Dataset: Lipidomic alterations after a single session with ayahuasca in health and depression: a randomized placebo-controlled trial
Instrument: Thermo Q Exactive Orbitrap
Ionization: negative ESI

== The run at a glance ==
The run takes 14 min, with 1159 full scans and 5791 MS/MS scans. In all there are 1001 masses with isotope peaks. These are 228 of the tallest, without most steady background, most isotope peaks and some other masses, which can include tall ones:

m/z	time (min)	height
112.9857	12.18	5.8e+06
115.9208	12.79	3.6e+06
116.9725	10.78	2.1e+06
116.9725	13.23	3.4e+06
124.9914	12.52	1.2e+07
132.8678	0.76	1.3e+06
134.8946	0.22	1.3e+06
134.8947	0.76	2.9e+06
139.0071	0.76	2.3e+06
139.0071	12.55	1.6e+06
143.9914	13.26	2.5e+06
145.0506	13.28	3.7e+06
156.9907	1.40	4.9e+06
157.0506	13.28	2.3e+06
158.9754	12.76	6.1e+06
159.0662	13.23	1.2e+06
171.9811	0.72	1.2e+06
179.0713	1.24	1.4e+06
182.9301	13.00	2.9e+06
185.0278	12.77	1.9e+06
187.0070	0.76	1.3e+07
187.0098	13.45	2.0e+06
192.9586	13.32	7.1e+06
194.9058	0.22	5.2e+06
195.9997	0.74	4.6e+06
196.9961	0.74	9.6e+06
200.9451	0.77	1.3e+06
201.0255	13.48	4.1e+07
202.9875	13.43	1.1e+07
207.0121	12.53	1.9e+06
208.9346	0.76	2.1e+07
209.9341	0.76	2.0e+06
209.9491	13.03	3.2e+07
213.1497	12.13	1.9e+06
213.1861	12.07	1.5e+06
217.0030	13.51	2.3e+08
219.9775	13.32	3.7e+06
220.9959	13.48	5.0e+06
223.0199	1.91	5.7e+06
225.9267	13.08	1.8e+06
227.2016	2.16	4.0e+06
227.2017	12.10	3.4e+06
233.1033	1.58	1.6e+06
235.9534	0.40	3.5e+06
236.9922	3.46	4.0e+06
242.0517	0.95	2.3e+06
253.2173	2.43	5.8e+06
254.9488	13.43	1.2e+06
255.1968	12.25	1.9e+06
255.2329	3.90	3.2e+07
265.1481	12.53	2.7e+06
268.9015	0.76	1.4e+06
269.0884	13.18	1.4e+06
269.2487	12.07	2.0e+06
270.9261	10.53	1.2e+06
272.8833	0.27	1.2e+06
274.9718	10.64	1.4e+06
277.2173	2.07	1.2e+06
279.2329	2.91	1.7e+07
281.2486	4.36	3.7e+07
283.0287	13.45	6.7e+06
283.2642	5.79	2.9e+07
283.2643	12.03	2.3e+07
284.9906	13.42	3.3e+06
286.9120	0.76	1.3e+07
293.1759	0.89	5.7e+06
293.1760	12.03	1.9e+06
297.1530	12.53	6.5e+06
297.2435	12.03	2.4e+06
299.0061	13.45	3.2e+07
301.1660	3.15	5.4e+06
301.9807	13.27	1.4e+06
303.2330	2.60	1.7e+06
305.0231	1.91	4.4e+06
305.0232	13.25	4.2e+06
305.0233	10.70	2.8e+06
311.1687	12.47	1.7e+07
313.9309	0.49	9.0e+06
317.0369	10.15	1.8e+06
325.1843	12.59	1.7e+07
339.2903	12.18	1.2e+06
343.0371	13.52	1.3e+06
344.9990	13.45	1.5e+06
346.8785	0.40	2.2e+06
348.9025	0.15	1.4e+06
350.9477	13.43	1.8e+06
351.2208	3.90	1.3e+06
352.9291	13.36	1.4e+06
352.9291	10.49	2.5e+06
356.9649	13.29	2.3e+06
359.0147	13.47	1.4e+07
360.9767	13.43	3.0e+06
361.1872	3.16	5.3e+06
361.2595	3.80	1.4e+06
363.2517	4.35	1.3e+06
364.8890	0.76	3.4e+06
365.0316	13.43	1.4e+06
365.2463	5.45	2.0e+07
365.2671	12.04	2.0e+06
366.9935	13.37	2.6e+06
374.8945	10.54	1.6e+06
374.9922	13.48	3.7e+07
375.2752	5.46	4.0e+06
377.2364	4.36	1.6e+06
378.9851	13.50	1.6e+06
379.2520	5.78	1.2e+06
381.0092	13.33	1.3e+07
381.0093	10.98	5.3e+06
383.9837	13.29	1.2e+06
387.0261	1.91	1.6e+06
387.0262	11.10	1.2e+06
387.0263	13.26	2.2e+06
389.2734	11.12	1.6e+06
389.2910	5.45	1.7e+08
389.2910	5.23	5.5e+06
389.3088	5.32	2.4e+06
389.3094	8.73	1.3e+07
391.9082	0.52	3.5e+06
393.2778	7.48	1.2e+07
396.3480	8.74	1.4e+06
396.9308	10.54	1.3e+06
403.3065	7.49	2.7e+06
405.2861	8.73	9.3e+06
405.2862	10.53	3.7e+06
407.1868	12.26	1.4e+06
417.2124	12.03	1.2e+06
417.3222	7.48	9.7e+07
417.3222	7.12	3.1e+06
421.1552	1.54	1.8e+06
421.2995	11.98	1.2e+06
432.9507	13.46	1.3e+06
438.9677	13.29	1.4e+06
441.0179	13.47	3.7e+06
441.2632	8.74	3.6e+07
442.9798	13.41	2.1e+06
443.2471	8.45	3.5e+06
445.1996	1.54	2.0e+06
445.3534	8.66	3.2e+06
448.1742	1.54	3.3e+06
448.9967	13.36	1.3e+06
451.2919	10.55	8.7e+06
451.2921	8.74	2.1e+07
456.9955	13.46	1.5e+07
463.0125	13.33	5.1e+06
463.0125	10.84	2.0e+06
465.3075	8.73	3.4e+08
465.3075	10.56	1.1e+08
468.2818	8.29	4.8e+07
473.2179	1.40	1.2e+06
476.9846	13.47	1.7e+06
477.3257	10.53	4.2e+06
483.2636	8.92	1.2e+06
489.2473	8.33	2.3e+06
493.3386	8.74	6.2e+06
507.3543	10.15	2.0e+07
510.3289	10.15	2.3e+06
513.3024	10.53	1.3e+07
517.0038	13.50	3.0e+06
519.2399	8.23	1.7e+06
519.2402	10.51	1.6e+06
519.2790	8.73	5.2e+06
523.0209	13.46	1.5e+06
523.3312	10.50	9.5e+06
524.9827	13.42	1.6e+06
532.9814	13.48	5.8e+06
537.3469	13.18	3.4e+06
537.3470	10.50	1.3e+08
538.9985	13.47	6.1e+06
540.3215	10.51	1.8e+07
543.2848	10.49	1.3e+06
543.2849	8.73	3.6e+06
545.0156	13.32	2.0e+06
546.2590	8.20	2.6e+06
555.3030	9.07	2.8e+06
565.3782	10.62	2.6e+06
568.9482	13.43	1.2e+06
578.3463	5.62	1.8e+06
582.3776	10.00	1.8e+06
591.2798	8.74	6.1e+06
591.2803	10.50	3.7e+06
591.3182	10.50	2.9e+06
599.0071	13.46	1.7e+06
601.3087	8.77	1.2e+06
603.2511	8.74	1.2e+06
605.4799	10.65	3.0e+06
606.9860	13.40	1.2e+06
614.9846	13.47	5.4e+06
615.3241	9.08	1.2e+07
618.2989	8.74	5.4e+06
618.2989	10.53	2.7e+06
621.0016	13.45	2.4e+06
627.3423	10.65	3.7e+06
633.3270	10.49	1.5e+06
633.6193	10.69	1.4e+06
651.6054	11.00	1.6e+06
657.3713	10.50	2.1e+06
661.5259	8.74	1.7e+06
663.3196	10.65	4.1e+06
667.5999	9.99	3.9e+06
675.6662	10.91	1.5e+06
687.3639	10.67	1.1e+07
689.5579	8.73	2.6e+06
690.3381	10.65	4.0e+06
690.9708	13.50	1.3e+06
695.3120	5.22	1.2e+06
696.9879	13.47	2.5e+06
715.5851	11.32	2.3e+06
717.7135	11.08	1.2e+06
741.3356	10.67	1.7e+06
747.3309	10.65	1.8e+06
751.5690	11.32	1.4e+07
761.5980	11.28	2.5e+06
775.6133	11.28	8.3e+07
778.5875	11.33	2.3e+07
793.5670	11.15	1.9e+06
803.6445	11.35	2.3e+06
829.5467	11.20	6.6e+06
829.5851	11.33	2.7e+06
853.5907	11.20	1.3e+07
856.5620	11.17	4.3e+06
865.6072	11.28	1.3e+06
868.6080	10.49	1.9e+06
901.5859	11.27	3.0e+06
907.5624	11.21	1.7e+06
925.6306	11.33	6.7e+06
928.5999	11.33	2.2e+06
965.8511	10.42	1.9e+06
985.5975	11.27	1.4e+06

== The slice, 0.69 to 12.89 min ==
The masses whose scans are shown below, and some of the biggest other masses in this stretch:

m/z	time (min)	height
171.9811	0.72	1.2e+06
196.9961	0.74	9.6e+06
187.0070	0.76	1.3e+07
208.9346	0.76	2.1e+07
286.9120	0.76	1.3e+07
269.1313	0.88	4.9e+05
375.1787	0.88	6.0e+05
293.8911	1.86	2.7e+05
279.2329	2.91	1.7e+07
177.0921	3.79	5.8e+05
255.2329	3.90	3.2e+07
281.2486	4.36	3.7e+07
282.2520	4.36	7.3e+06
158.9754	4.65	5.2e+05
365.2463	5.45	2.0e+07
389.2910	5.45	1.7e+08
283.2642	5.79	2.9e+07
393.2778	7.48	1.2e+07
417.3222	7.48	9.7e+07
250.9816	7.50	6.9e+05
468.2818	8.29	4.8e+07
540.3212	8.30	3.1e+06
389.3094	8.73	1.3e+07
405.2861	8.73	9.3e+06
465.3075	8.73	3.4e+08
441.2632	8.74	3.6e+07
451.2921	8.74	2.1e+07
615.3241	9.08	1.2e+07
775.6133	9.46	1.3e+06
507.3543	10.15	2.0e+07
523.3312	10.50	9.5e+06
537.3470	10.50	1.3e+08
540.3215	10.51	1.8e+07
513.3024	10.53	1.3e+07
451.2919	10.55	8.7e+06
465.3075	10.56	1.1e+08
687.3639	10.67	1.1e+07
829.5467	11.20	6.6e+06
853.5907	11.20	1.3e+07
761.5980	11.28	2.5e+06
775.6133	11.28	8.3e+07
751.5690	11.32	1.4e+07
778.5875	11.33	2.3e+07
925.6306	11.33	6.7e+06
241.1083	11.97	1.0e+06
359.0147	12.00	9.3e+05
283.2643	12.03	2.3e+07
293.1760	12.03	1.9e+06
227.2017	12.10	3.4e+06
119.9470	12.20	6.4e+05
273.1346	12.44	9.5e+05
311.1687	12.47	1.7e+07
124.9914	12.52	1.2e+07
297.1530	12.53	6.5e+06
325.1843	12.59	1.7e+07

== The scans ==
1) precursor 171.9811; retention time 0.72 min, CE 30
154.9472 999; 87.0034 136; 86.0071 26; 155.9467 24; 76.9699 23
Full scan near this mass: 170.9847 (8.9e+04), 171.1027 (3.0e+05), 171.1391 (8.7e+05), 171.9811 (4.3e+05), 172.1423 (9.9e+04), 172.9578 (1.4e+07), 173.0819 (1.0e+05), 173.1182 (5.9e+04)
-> Likely inorganic or metal-containing ion. Estimated probability 0.80.

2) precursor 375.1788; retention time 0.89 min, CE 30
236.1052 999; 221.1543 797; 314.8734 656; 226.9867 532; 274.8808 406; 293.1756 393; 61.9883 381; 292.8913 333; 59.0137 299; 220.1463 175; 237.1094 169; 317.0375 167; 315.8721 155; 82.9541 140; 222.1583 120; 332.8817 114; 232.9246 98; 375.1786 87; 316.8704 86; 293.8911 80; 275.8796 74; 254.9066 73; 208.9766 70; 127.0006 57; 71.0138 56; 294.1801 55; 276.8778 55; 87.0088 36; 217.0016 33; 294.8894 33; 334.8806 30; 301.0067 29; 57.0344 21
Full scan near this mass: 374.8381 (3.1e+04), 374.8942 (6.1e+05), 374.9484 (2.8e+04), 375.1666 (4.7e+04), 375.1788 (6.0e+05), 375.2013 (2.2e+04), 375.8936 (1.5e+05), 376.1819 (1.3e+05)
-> Likely metal adduct ion. Estimated probability 0.52. The spectrum may be mixed.

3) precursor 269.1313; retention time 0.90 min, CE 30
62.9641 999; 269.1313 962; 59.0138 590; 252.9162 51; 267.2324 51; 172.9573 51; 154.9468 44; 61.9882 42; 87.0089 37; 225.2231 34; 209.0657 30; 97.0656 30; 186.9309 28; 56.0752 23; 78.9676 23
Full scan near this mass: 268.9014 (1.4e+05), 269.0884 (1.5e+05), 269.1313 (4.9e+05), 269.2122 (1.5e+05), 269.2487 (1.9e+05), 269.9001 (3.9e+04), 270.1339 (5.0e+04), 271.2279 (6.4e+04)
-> Tentative composition C14H22O3P-. Estimated probability 0.66. The spectrum may be mixed.

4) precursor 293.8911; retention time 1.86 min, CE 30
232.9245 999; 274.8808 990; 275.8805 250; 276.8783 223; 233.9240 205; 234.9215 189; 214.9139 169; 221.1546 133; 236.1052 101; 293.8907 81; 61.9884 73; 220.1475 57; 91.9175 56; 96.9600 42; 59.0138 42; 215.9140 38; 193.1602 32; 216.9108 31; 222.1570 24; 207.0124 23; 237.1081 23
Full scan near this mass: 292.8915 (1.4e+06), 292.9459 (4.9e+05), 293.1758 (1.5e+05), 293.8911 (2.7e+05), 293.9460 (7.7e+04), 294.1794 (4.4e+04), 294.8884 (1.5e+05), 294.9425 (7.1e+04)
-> Likely inorganic or metal-containing ion. Estimated probability 0.80. The spectrum may be mixed.

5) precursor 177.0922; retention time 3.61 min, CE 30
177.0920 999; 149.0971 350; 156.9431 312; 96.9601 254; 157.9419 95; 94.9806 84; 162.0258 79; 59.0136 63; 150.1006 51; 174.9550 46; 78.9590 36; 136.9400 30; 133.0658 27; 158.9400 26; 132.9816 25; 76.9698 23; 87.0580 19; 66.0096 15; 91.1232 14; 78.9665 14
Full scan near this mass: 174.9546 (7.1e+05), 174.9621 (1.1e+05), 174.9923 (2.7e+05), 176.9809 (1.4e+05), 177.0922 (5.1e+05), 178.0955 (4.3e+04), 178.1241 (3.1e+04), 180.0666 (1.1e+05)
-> Likely formula C11H14O2 ([M-H]-, ion C11H13O2-).

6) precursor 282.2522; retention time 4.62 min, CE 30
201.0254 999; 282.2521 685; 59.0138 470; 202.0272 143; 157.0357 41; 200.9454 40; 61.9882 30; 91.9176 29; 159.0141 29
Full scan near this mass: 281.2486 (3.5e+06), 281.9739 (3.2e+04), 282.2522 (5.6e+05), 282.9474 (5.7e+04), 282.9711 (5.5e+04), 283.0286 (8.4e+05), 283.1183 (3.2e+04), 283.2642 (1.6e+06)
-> Tentative composition C18H33O2-. What was isolated is the M+1 isotope of that ion. The spectrum may be mixed.

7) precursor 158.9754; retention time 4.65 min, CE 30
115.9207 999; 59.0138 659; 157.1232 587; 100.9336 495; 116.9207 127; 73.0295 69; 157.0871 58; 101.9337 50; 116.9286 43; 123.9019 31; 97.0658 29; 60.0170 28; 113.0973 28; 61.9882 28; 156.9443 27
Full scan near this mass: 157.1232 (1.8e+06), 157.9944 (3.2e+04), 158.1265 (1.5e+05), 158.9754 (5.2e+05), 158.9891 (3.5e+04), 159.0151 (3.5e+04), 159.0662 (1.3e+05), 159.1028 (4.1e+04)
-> Likely inorganic or metal-containing ion. Estimated probability 0.80.

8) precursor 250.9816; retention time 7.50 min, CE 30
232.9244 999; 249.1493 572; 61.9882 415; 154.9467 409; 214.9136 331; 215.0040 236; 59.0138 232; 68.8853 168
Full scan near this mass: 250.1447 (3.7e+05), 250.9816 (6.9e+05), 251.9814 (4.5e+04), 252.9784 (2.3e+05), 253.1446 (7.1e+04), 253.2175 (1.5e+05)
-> Likely inorganic or metal-containing ion. This scan alone may not settle the call. Estimated probability 0.78.

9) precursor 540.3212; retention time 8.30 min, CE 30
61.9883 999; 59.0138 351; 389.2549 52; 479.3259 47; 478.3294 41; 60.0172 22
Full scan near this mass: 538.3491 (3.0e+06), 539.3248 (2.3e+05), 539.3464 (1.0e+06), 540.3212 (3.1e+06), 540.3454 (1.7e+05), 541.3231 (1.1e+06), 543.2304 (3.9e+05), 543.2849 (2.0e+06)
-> Ranked ion formulas (unconfirmed): C25H52NO7P2- 0.43. Small ions: 59.0138 C2H3O2-.

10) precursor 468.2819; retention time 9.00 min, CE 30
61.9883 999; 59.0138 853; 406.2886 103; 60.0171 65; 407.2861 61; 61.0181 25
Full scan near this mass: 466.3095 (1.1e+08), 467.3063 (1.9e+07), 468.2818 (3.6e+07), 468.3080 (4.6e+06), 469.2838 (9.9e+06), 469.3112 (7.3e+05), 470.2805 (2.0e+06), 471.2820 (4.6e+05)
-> Ranked ion formulas (unconfirmed): C21H42NO10- 0.75. Small ions: 59.0138 C2H3O2-.

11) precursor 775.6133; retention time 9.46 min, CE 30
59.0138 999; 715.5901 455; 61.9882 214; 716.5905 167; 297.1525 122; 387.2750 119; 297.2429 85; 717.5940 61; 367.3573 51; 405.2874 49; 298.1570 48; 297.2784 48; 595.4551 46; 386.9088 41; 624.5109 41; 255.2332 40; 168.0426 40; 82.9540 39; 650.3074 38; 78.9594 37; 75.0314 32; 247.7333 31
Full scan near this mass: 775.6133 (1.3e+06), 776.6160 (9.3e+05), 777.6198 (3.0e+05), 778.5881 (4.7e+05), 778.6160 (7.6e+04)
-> Neutral losses: C2H4O2 to 715.5901. Small ions: 59.0138 C2H3O2-.

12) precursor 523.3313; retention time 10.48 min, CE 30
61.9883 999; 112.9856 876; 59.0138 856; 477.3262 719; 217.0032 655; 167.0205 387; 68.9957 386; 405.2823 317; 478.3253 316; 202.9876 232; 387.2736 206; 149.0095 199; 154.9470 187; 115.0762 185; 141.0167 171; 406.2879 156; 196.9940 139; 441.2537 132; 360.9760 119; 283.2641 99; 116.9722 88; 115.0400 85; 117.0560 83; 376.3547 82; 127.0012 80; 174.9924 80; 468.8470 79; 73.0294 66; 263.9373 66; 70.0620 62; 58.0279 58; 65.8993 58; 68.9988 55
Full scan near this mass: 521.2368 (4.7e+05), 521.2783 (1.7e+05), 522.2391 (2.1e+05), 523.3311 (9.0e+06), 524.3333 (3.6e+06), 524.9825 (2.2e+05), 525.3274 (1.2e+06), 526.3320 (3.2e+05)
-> Neutral losses: CH2O2 to 477.3262. Small ions: 117.0560 C5H9O3-, 115.0762 C6H11O2-, 115.0400 C5H7O3-, 73.0294 C3H5O2-, 59.0138 C2H3O2-.

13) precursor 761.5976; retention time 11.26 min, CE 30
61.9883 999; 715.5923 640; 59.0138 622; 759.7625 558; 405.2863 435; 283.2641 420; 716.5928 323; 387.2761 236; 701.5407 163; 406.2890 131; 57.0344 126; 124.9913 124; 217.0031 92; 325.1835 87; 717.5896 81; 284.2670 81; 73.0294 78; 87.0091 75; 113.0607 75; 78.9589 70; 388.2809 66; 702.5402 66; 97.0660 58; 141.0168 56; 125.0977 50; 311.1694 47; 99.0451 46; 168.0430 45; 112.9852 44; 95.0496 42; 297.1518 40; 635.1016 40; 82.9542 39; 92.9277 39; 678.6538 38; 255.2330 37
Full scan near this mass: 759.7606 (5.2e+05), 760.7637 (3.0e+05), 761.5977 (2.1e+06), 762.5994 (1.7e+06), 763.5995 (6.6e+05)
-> Neutral losses: CH2O2 to 715.5923. Small ions: 113.0607 C6H9O2-, 97.0660 C6H9O-, 87.0091 C3H3O3-, 73.0294 C3H5O2-, 59.0138 C2H3O2-, 57.0344 C3H5O-.

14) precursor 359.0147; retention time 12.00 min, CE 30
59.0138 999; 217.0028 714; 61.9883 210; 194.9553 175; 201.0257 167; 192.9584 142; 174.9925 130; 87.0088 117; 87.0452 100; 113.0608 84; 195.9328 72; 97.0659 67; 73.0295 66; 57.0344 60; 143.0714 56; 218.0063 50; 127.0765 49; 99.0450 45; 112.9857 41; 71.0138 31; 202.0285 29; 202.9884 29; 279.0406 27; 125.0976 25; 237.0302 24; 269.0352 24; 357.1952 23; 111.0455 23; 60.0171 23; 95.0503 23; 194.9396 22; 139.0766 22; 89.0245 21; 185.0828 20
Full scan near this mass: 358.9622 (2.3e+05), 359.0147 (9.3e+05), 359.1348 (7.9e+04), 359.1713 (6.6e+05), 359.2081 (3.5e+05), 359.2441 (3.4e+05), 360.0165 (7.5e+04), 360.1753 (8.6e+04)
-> Small ions: 143.0714 C7H11O3-, 113.0608 C6H9O2-, 97.0659 C6H9O-, 87.0452 C4H7O2-, 87.0088 C3H3O3-, 73.0295 C3H5O2-, 59.0138 C2H3O2-, 57.0344 C3H5O-. The spectrum may be mixed.

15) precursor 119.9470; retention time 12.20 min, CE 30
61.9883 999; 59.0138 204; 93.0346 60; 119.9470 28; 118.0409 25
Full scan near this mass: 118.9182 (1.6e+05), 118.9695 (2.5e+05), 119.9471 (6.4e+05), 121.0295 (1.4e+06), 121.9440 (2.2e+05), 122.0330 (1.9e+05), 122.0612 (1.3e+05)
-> Not annotated.

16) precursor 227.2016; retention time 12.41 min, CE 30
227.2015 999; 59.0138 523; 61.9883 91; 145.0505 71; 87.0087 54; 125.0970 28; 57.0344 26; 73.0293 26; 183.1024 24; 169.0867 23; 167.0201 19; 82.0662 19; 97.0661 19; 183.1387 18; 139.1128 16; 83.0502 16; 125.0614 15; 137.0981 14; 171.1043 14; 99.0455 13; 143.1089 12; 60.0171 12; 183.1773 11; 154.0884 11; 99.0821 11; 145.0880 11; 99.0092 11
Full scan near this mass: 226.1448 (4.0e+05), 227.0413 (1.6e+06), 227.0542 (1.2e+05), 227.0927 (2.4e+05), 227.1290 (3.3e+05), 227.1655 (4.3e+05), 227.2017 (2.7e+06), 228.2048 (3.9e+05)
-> Composition C14H27O2-; not identified further. This scan alone may not settle the call. Estimated probability 0.97. The spectrum may be mixed.
Peak assignments:
  227.2015 precursor
  125.0970 C8H13O-
  73.0293 C3H5O2-
  59.0138 C2H3O2-
  57.0344 C3H5O-

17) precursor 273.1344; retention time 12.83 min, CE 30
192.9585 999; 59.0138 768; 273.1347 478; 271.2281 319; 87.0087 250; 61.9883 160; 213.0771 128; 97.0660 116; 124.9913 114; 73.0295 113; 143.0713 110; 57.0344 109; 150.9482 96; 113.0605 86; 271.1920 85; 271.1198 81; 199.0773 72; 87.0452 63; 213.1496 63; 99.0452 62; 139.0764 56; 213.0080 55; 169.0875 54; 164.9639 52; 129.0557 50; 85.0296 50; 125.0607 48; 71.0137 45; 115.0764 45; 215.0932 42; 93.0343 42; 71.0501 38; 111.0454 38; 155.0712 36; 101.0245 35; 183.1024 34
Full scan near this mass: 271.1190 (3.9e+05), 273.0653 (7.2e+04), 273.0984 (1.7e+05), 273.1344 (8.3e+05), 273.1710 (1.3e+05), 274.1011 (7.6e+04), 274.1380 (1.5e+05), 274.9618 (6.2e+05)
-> Tentative composition C13H21O6-. This spectrum alone may not be enough to confirm it. Estimated probability 0.82.
Peak assignments:
  273.1347 precursor
  215.0932 C10H15O5- (C3H6O lost)
  213.0771 C10H13O5- (C3H8O lost)
  169.0875 C9H13O3-
  143.0713 C7H11O3-
  139.0764 C8H11O2-
  129.0557 C6H9O3-
  125.0607 C7H9O2-
  115.0764 C6H11O2-
  113.0605 C6H9O2-
  99.0452 C5H7O2-
  97.0660 C6H9O-
  93.0343 C6H5O-
  87.0452 C4H7O2-
  87.0087 C3H3O3-
  85.0296 C4H5O2-
  73.0295 C3H5O2-
  71.0137 C3H3O2-
  59.0138 C2H3O2-
  57.0344 C3H5O-

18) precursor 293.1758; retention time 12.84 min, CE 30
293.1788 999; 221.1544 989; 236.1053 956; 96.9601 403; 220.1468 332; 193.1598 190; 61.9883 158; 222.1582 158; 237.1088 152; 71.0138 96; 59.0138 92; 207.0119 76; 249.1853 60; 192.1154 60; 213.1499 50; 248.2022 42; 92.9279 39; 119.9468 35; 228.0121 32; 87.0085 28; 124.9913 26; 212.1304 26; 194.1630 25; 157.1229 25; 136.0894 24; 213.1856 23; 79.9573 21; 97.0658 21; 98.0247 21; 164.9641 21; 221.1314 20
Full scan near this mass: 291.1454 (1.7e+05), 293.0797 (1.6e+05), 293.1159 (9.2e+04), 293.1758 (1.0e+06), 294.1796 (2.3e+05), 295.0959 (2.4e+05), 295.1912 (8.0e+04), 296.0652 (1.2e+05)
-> Small ions: 71.0138 C3H3O2-, 59.0138 C2H3O2-.

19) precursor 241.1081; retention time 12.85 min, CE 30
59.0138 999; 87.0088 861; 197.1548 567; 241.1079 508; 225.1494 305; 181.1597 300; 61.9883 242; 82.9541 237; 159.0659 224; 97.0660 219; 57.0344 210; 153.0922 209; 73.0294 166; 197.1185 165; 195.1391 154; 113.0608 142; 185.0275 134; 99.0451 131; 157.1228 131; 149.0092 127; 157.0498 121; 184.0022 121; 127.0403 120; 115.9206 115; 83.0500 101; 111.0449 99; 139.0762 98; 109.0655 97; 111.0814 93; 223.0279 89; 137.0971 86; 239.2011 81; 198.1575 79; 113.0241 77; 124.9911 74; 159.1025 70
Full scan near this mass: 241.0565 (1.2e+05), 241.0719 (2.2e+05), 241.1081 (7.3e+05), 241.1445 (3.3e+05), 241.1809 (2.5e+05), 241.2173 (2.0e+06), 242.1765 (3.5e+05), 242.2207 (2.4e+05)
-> Tentative composition C12H17O5-. Estimated probability 0.81. The spectrum may be mixed.
Peak assignments:
  241.1079 precursor
  197.1185 C11H17O3- (CO2 lost)
  159.1025 C8H15O3- (C4H2O2 lost)
  159.0659 C7H11O4- (C5H6O lost)
  157.1228 C9H17O2- (C3O3 lost)
  157.0498 C7H9O4- (C5H8O lost)
  153.0922 C9H13O2- (C3H4O3 lost)
  139.0762 C8H11O2-
  137.0971 C9H13O-
  127.0403 C6H7O3-
  113.0608 C6H9O2-
  113.0241 C5H5O3-
  111.0814 C7H11O-
  111.0449 C6H7O2-
  109.0655 C7H9O-
  99.0451 C5H7O2-
  97.0660 C6H9O-
  87.0088 C3H3O3-
  83.0500 C5H7O-
  73.0294 C3H5O2-
  59.0138 C2H3O2-
  57.0344 C3H5O-

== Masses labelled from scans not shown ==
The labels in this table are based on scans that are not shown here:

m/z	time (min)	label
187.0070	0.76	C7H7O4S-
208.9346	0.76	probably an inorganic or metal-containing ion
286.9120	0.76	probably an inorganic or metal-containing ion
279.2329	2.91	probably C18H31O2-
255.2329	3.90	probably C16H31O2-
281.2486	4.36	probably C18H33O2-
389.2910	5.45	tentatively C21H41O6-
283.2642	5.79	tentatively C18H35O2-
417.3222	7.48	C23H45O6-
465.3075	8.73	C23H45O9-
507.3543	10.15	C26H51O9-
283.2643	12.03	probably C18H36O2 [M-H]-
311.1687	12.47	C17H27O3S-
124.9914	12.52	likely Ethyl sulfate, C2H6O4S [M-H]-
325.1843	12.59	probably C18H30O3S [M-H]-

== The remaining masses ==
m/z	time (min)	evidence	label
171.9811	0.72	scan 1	probably an inorganic or metal-containing ion
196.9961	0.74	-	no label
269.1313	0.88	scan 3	tentatively C14H22O3P- (the spectrum may be mixed)
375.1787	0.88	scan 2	probably a metal adduct ion
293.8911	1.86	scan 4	probably an inorganic or metal-containing ion
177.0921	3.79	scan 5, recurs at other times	probably C11H14O2 [M-H]- (perhaps background, or a peak's tail)
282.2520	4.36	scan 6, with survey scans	probably an isotope peak of 281.2486
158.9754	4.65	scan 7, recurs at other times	probably an inorganic or metal-containing ion (perhaps background, or a peak's tail)
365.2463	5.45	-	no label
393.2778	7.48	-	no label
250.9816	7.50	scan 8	probably an inorganic or metal-containing ion
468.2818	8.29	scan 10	no label
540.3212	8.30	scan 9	no label
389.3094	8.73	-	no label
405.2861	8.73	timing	probably [M-H]- of the molecule that gives 465.3075 (C21H42O7)
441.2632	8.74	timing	probably [M+Cl]- of the molecule that gives 465.3075 (C21H42O7)
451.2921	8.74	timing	probably [M+HCOO]- of the molecule that gives 465.3075 (C21H42O7)
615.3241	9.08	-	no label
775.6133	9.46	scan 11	no label
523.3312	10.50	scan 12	no label
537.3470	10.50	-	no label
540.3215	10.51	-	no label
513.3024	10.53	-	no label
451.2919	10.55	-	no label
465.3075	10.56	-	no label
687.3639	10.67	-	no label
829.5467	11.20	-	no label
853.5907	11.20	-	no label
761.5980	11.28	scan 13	no label
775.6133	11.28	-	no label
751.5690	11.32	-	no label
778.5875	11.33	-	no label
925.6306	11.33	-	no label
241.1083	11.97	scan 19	tentatively C12H17O5- (the spectrum may be mixed)
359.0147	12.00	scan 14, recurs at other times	no label (perhaps background, or a peak's tail)
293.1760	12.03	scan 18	no label
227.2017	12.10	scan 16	probably C14H27O2- (the spectrum may be mixed)
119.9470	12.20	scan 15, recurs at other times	no label (perhaps background, or a peak's tail)
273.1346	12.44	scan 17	tentatively C13H21O6-
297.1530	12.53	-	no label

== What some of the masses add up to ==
- At 8.73 min, 4 masses probably come from one molecule, C21H42O7: 465.3075 [M+CH3COO]-, 405.2861 [M-H]-, 451.2921 [M+HCOO]- and 441.2632 [M+Cl]-.